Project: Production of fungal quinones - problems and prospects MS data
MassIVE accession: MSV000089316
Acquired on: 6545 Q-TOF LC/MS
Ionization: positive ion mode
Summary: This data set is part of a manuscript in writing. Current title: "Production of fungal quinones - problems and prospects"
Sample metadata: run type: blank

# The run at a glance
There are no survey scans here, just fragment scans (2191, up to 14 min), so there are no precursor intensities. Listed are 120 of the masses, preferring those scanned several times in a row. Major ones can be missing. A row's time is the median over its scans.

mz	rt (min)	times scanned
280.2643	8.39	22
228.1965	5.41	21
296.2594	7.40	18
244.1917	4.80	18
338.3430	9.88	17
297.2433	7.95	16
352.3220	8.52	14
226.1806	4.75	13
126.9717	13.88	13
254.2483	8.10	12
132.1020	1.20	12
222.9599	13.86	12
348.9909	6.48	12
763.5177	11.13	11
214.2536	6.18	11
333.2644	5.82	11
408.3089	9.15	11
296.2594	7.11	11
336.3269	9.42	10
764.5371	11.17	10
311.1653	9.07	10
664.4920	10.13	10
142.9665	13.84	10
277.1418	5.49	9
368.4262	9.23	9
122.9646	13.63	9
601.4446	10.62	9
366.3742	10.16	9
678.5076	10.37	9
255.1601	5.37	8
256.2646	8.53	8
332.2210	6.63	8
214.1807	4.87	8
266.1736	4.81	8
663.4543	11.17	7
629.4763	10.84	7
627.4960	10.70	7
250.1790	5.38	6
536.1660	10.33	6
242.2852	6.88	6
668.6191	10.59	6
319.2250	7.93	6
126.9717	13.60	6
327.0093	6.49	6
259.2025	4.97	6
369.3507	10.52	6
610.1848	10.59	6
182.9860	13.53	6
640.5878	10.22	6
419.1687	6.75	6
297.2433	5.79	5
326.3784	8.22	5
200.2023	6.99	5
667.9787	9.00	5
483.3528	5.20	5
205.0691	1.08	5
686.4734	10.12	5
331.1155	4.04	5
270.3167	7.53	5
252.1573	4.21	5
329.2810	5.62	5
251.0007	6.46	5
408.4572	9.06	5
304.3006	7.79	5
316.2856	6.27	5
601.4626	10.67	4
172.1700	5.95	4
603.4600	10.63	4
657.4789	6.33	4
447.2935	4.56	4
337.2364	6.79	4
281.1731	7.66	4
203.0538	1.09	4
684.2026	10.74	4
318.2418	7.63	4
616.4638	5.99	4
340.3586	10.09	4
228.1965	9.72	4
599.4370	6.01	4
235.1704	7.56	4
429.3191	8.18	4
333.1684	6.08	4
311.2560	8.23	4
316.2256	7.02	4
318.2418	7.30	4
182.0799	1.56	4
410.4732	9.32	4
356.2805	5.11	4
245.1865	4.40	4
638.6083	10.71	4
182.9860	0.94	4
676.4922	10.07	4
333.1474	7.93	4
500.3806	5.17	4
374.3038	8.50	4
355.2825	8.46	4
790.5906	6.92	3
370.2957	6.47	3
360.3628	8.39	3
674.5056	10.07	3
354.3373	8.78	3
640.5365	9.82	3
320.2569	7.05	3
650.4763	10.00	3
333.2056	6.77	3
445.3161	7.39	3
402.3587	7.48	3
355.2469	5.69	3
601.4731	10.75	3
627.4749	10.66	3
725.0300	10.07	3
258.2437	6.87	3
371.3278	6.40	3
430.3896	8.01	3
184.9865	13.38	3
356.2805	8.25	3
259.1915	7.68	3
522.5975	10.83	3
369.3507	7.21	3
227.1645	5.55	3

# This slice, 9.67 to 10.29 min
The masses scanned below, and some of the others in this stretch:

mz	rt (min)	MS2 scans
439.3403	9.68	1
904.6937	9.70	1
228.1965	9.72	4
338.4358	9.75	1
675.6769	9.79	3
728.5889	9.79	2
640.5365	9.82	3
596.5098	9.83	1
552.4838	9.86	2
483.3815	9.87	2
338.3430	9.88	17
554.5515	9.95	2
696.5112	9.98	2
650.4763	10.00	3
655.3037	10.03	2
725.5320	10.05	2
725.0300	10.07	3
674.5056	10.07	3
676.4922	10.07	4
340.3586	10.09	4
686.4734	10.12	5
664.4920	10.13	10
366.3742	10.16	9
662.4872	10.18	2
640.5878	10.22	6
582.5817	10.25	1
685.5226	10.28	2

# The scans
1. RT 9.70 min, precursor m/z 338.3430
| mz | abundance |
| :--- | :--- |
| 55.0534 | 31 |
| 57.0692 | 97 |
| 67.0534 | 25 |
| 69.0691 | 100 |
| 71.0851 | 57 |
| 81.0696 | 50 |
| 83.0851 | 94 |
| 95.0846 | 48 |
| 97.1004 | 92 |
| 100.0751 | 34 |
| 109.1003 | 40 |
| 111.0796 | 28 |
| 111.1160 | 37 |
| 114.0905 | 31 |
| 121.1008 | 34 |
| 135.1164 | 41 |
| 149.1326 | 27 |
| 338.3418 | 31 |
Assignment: Composition C22H44NO+; not identified further. (p = 1.00). Likely class: Fatty Acyls.
Peaks: 55.0534 C4H7+; 57.0692 C4H9+; 67.0534 C5H7+; 69.0691 C5H9+; 71.0851 C5H11+; 81.0696 C6H9+; 83.0851 C6H11+; 95.0846 C7H11+; 97.1004 C7H13+; 100.0751 C5H10NO+; 109.1003 C8H13+; 111.0796 C7H11O+; 111.1160 C8H15+; 114.0905 C6H12NO+; 121.1008 C9H13+; 135.1164 C10H15+; 149.1326 C11H17+; 338.3418 C22H44NO+ (precursor)

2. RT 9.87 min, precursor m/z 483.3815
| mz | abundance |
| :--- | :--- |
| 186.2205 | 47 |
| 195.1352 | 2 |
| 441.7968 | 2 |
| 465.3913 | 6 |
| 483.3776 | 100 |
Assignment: Candidate ion formulas, none certain: C27H51N2O5+, score 0.16.

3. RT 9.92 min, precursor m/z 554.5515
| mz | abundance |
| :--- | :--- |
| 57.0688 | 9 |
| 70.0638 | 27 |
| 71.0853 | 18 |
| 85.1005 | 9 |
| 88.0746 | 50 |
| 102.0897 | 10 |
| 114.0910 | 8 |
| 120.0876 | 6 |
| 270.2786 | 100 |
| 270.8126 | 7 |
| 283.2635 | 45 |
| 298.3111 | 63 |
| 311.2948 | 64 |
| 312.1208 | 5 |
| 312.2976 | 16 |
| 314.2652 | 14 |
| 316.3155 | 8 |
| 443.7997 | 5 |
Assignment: By mass alone: 114.0910 C6H12NO+, 88.0746 C4H10NO+, 85.1005 C6H13+, 71.0853 C5H11+.

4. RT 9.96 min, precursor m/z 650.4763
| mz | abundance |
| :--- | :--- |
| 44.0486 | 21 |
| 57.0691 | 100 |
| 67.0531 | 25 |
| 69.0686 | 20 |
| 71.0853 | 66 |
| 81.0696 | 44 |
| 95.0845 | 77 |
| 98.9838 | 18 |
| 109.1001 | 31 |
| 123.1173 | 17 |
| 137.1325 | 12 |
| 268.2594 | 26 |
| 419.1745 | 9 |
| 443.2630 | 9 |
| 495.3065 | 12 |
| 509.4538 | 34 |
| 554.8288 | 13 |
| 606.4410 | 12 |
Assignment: PE 29:0, C34H68NO8P, [M+H]+; phosphatidylethanolamine by its class-specific fragments.
Peaks: 44.0486 C2H6N+; 57.0691 C4H9+; 67.0531 C5H7+; 71.0853 C5H11+; 81.0696 C6H9+; 95.0845 C7H11+; 98.9838 H4O4P+; 109.1001 C8H13+; 123.1173 C9H15+; 137.1325 C10H17+; 495.3065 C24H48O8P+; 509.4538 C32H61O4+

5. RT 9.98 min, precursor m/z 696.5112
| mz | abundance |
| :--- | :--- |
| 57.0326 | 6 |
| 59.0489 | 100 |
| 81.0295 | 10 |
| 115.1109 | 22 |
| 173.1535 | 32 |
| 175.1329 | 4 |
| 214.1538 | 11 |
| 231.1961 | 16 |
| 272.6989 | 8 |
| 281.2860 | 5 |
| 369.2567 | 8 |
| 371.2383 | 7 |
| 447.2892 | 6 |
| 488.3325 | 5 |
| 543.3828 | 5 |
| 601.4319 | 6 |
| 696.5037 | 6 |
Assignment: By mass alone: 173.1535 C10H21O2+, 59.0489 C3H7O+, 57.0326 C3H5O+.

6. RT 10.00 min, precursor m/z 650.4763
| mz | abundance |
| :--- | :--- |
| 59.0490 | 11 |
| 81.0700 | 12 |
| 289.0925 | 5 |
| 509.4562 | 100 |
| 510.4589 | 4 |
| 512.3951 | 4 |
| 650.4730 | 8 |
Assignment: Lipid: PE 29:0 (C34H68NO8P, [M+H]+).
Peaks: 59.0490 C3H7O+; 81.0700 C6H9+; 509.4562 C32H61O4+; 650.4730 C34H69NO8P+ (precursor)

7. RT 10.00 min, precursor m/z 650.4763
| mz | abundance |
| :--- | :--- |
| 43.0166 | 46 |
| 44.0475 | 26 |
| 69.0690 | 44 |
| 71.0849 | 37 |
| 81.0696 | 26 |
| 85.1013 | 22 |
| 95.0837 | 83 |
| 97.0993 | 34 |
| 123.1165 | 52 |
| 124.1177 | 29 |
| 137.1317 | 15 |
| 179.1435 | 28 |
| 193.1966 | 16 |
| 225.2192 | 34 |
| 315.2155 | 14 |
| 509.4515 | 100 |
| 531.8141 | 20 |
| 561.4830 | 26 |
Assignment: Lipid: PE 29:0 (C34H68NO8P, [M+H]+).
Peaks: 69.0690 C5H9+; 71.0849 C5H11+; 81.0696 C6H9+; 85.1013 C6H13+; 123.1165 C9H15+; 137.1317 C10H17+; 315.2155 C17H31O5+

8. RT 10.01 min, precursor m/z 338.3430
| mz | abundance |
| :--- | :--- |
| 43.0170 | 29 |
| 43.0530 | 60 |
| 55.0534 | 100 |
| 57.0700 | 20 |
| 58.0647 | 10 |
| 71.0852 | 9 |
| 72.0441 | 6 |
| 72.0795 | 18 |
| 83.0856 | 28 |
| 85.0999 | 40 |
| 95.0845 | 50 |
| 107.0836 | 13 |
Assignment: Composition C22H44NO+; not identified further. May be an in-source fragment. (p = 0.96).
Peaks: 43.0170 C2H3O+; 55.0534 C4H7+; 57.0700 C4H9+; 58.0647 C3H8N+; 71.0852 C5H11+; 72.0441 C3H6NO+; 83.0856 C6H11+; 85.0999 C6H13+; 95.0845 C7H11+

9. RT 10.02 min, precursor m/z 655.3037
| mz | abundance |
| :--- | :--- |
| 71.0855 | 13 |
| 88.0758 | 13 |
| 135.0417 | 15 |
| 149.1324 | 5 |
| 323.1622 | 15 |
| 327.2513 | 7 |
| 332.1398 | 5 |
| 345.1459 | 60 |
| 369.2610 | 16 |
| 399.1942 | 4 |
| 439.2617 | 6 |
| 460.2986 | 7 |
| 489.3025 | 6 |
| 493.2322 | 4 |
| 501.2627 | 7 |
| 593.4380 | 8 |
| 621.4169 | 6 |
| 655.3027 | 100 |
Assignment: By mass alone: 149.1324 C11H17+, 88.0758 C4H10NO+, 71.0855 C5H11+.

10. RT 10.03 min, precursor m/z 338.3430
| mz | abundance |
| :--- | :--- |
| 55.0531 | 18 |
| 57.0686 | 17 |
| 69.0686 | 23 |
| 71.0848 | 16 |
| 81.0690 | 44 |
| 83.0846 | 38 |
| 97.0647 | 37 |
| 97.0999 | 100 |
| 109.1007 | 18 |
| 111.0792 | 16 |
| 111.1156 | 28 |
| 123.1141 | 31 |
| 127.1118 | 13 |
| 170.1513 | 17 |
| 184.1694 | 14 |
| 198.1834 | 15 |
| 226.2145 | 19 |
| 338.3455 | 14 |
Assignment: Composition C22H44NO+; not identified further. May be an in-source fragment. (p = 0.99).
Peaks: 55.0531 C4H7+; 71.0848 C5H11+; 81.0690 C6H9+; 83.0846 C6H11+; 97.0647 C6H9O+; 97.0999 C7H13+; 109.1007 C8H13+; 111.0792 C7H11O+; 111.1156 C8H15+; 127.1118 C8H15O+; 184.1694 C11H22NO+

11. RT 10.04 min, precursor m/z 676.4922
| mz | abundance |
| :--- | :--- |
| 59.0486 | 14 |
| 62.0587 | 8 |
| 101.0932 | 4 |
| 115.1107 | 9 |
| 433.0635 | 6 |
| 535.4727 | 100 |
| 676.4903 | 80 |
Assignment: Lipid: PE 31:1 (C36H70NO8P, [M+H]+).
Peaks: 59.0486 C3H7O+; 115.1107 C7H15O+; 535.4727 C34H63O4+; 676.4903 C36H71NO8P+ (precursor)

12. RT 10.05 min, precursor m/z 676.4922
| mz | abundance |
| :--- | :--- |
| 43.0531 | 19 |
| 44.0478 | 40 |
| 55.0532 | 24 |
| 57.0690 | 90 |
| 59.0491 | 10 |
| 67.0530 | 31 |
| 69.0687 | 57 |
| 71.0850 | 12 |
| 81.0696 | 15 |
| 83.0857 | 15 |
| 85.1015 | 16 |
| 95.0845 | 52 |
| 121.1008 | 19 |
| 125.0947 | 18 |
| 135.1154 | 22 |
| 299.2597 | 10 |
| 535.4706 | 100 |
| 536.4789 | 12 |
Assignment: [M+H]+ of PE 31:1, C36H70NO8P (rule-based lipid annotation).
Peaks: 43.0531 C3H7+; 55.0532 C4H7+; 57.0690 C4H9+; 59.0491 C3H7O+; 69.0687 C5H9+; 71.0850 C5H11+; 81.0696 C6H9+; 83.0857 C6H11+; 85.1015 C6H13+; 95.0845 C7H11+; 121.1008 C9H13+; 535.4706 C34H63O4+; 536.4789 C30H67NO4P+

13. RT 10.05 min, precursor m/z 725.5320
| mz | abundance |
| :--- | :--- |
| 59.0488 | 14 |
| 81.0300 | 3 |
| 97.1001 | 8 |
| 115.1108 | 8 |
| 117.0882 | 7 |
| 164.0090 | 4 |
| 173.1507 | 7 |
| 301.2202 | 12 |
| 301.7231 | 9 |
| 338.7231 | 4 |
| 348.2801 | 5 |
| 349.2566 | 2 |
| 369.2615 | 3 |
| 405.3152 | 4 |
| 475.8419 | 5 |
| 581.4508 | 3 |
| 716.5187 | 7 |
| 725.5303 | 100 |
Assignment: By mass alone: 97.1001 C7H13+, 59.0488 C3H7O+.

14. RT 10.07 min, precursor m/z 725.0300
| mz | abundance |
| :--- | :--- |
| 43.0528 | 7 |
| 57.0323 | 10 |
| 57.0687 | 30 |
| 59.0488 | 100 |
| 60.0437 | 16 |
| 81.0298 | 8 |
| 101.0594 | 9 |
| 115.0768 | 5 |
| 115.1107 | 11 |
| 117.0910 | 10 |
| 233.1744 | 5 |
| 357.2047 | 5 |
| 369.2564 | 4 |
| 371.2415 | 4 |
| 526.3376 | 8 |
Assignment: By mass alone: 117.0910 C6H13O2+, 101.0594 C5H9O2+, 60.0437 C2H6NO+, 59.0488 C3H7O+.

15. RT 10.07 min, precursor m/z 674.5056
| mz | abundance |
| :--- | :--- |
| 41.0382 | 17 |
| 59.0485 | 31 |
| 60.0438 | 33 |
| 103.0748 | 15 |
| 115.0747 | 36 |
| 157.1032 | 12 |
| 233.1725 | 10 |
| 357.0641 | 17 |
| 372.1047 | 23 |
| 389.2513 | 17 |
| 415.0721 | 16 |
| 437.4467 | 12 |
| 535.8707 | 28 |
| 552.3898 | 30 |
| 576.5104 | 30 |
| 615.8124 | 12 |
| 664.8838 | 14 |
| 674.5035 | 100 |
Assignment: By mass alone: 60.0438 C2H6NO+, 59.0485 C3H7O+, 41.0382 C3H5+.

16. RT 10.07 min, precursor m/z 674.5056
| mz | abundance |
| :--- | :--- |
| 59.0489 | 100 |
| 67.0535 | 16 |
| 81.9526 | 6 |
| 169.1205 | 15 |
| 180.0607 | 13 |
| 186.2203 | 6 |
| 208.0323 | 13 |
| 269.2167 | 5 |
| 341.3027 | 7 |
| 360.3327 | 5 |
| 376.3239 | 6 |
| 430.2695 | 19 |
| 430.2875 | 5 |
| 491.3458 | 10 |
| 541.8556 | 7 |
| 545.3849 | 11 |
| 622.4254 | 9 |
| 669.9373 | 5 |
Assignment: By mass alone: 67.0535 C5H7+, 59.0489 C3H7O+.

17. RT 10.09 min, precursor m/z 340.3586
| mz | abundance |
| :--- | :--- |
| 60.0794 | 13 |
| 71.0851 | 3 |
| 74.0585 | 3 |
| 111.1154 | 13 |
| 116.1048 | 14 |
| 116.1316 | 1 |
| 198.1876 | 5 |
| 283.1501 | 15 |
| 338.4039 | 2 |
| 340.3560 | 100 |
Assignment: Composition C22H46NO+; not identified further. This scan alone may not settle the call.

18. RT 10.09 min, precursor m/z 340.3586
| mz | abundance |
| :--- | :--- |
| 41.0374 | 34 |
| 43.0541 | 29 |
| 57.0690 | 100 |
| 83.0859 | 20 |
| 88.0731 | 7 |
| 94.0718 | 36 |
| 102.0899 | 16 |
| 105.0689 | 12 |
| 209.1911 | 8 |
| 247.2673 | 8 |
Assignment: Composition C22H46NO+; not identified further. (p = 0.97).
Peaks: 43.0541 C3H7+; 57.0690 C4H9+; 83.0859 C6H11+

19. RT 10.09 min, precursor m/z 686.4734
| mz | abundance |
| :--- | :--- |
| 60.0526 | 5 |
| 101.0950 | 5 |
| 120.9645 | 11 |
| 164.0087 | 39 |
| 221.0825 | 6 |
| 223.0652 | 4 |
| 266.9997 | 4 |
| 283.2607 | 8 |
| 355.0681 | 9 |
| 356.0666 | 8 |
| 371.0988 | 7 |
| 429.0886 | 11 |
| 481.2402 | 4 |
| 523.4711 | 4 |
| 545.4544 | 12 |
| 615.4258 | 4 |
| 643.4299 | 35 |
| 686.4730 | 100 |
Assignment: Likely the lipid PE 30:0 (C35H70NO8P, [M+Na]+). (p = 0.74).
Peaks: 101.0950 C6H13O+; 164.0087 C2H8NNaO4P+; 523.4711 C33H63O4+; 643.4299 C33H65NaO8P+; 686.4730 C35H70NNaO8P+ (precursor)

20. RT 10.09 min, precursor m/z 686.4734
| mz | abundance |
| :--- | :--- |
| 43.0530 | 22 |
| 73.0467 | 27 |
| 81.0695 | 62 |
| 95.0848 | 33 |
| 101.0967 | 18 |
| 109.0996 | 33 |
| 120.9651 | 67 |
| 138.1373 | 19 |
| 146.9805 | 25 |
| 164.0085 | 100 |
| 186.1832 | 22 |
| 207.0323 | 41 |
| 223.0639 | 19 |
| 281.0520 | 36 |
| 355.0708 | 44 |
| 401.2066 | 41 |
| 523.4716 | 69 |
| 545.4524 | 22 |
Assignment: By mass alone: 95.0848 C7H11+, 81.0695 C6H9+.

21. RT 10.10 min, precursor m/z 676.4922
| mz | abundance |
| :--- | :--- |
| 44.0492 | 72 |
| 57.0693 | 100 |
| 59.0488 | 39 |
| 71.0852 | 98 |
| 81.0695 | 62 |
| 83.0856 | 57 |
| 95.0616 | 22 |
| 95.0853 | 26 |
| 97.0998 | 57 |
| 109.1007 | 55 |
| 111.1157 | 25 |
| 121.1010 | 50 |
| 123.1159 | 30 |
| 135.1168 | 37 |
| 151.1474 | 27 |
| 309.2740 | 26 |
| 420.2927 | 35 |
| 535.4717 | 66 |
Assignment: phosphatidylethanolamine; PE 31:1; C36H70NO8P; [M+H]+.
Peaks: 44.0492 C2H6N+; 57.0693 C4H9+; 59.0488 C3H7O+; 71.0852 C5H11+; 81.0695 C6H9+; 83.0856 C6H11+; 95.0853 C7H11+; 109.1007 C8H13+; 111.1157 C8H15+; 121.1010 C9H13+; 123.1159 C9H15+; 135.1168 C10H15+; 151.1474 C11H19+; 535.4717 C34H63O4+

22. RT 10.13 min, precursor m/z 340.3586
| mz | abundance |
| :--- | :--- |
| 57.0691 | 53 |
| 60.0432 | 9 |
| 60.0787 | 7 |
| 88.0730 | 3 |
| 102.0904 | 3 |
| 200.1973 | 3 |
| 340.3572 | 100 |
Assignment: Composition C22H46NO+; not identified further. (p = 0.94).
Peaks: 57.0691 C4H9+; 102.0904 C5H12NO+; 340.3572 C22H46NO+ (precursor)

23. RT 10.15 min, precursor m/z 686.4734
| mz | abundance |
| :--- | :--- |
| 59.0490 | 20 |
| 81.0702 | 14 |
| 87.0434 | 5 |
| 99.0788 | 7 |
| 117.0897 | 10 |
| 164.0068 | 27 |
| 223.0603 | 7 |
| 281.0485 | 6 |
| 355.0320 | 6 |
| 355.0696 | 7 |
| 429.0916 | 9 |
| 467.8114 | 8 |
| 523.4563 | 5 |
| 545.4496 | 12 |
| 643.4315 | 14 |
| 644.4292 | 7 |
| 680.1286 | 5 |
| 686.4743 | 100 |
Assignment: Neutral losses: C2H8NO4P to 545.4496. By mass alone: 87.0434 C4H7O2+, 81.0702 C6H9+, 59.0490 C3H7O+.

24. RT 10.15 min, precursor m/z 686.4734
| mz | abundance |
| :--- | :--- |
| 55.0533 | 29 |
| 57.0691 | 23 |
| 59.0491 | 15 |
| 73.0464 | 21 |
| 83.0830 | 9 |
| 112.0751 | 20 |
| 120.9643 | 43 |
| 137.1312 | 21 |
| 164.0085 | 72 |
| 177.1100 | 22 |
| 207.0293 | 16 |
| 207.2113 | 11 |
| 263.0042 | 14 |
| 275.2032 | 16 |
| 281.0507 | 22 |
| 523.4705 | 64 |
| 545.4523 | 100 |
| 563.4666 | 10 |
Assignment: Likely the lipid PE 30:0 (C35H70NO8P, [M+Na]+). Another ion of the same compound would help confirm this. (p = 0.80).
Peaks: 55.0533 C4H7+; 57.0691 C4H9+; 59.0491 C3H7O+; 112.0751 C6H10NO+; 137.1312 C10H17+; 164.0085 C2H8NNaO4P+; 545.4523 C33H62NaO4+

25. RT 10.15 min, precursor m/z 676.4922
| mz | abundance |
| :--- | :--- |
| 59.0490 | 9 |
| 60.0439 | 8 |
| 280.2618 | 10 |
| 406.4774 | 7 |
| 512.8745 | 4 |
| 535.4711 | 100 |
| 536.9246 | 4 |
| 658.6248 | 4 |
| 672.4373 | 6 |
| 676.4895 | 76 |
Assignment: [M+H]+ of PE 31:1, C36H70NO8P (rule-based lipid annotation).
Peaks: 59.0490 C3H7O+; 60.0439 C2H6NO+; 280.2618 C18H34NO+; 535.4711 C34H63O4+; 676.4895 C36H71NO8P+ (precursor)

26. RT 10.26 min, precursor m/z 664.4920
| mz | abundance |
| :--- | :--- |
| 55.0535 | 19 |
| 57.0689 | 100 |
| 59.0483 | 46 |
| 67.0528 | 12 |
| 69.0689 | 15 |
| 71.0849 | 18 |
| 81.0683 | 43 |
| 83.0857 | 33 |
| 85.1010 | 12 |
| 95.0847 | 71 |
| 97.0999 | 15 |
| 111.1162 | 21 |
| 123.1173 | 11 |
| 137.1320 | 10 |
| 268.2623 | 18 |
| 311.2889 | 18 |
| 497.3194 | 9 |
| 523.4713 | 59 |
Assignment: Elutes with scan 19, and together they fit one molecule, C35H70NO8P, as [M+Na]+ there and [M+H]+ here. phosphatidylethanolamine; PE 30:0; C35H70NO8P; [M+H]+.
Peaks: 55.0535 C4H7+; 57.0689 C4H9+; 59.0483 C3H7O+; 69.0689 C5H9+; 71.0849 C5H11+; 83.0857 C6H11+; 85.1010 C6H13+; 95.0847 C7H11+; 97.0999 C7H13+; 111.1162 C8H15+; 123.1173 C9H15+; 137.1320 C10H17+; 268.2623 C17H34NO+; 523.4713 C33H63O4+

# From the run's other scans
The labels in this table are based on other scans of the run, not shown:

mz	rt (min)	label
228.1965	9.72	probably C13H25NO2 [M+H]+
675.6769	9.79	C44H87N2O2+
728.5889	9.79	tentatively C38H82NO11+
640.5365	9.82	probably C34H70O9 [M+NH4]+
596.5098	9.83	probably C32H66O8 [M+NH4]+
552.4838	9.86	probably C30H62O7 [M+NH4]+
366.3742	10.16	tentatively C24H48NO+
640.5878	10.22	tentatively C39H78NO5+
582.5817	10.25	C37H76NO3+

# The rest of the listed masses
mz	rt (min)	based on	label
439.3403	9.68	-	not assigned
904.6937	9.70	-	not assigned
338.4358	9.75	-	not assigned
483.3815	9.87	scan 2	not assigned
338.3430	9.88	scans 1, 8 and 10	C22H44NO+
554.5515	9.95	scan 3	not assigned
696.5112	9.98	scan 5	not assigned
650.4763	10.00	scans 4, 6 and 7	PE 29:0, C34H68NO8P [M+H]+
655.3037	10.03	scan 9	not assigned
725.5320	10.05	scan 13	not assigned
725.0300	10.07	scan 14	not assigned
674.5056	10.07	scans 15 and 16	not assigned
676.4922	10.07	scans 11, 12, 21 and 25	PE 31:1, C36H70NO8P [M+H]+
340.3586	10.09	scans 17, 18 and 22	probably C22H46NO+
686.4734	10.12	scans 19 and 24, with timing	probably [M+Na]+ of the molecule that gives 664.4920 (PE 30:0)
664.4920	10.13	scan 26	PE 30:0, C35H70NO8P [M+H]+
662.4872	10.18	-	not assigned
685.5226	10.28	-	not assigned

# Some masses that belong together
- At 10.13 min, 2 masses probably come from one molecule, PE 30:0 (C35H70NO8P): 664.4920 [M+H]+ and 686.4734 [M+Na]+.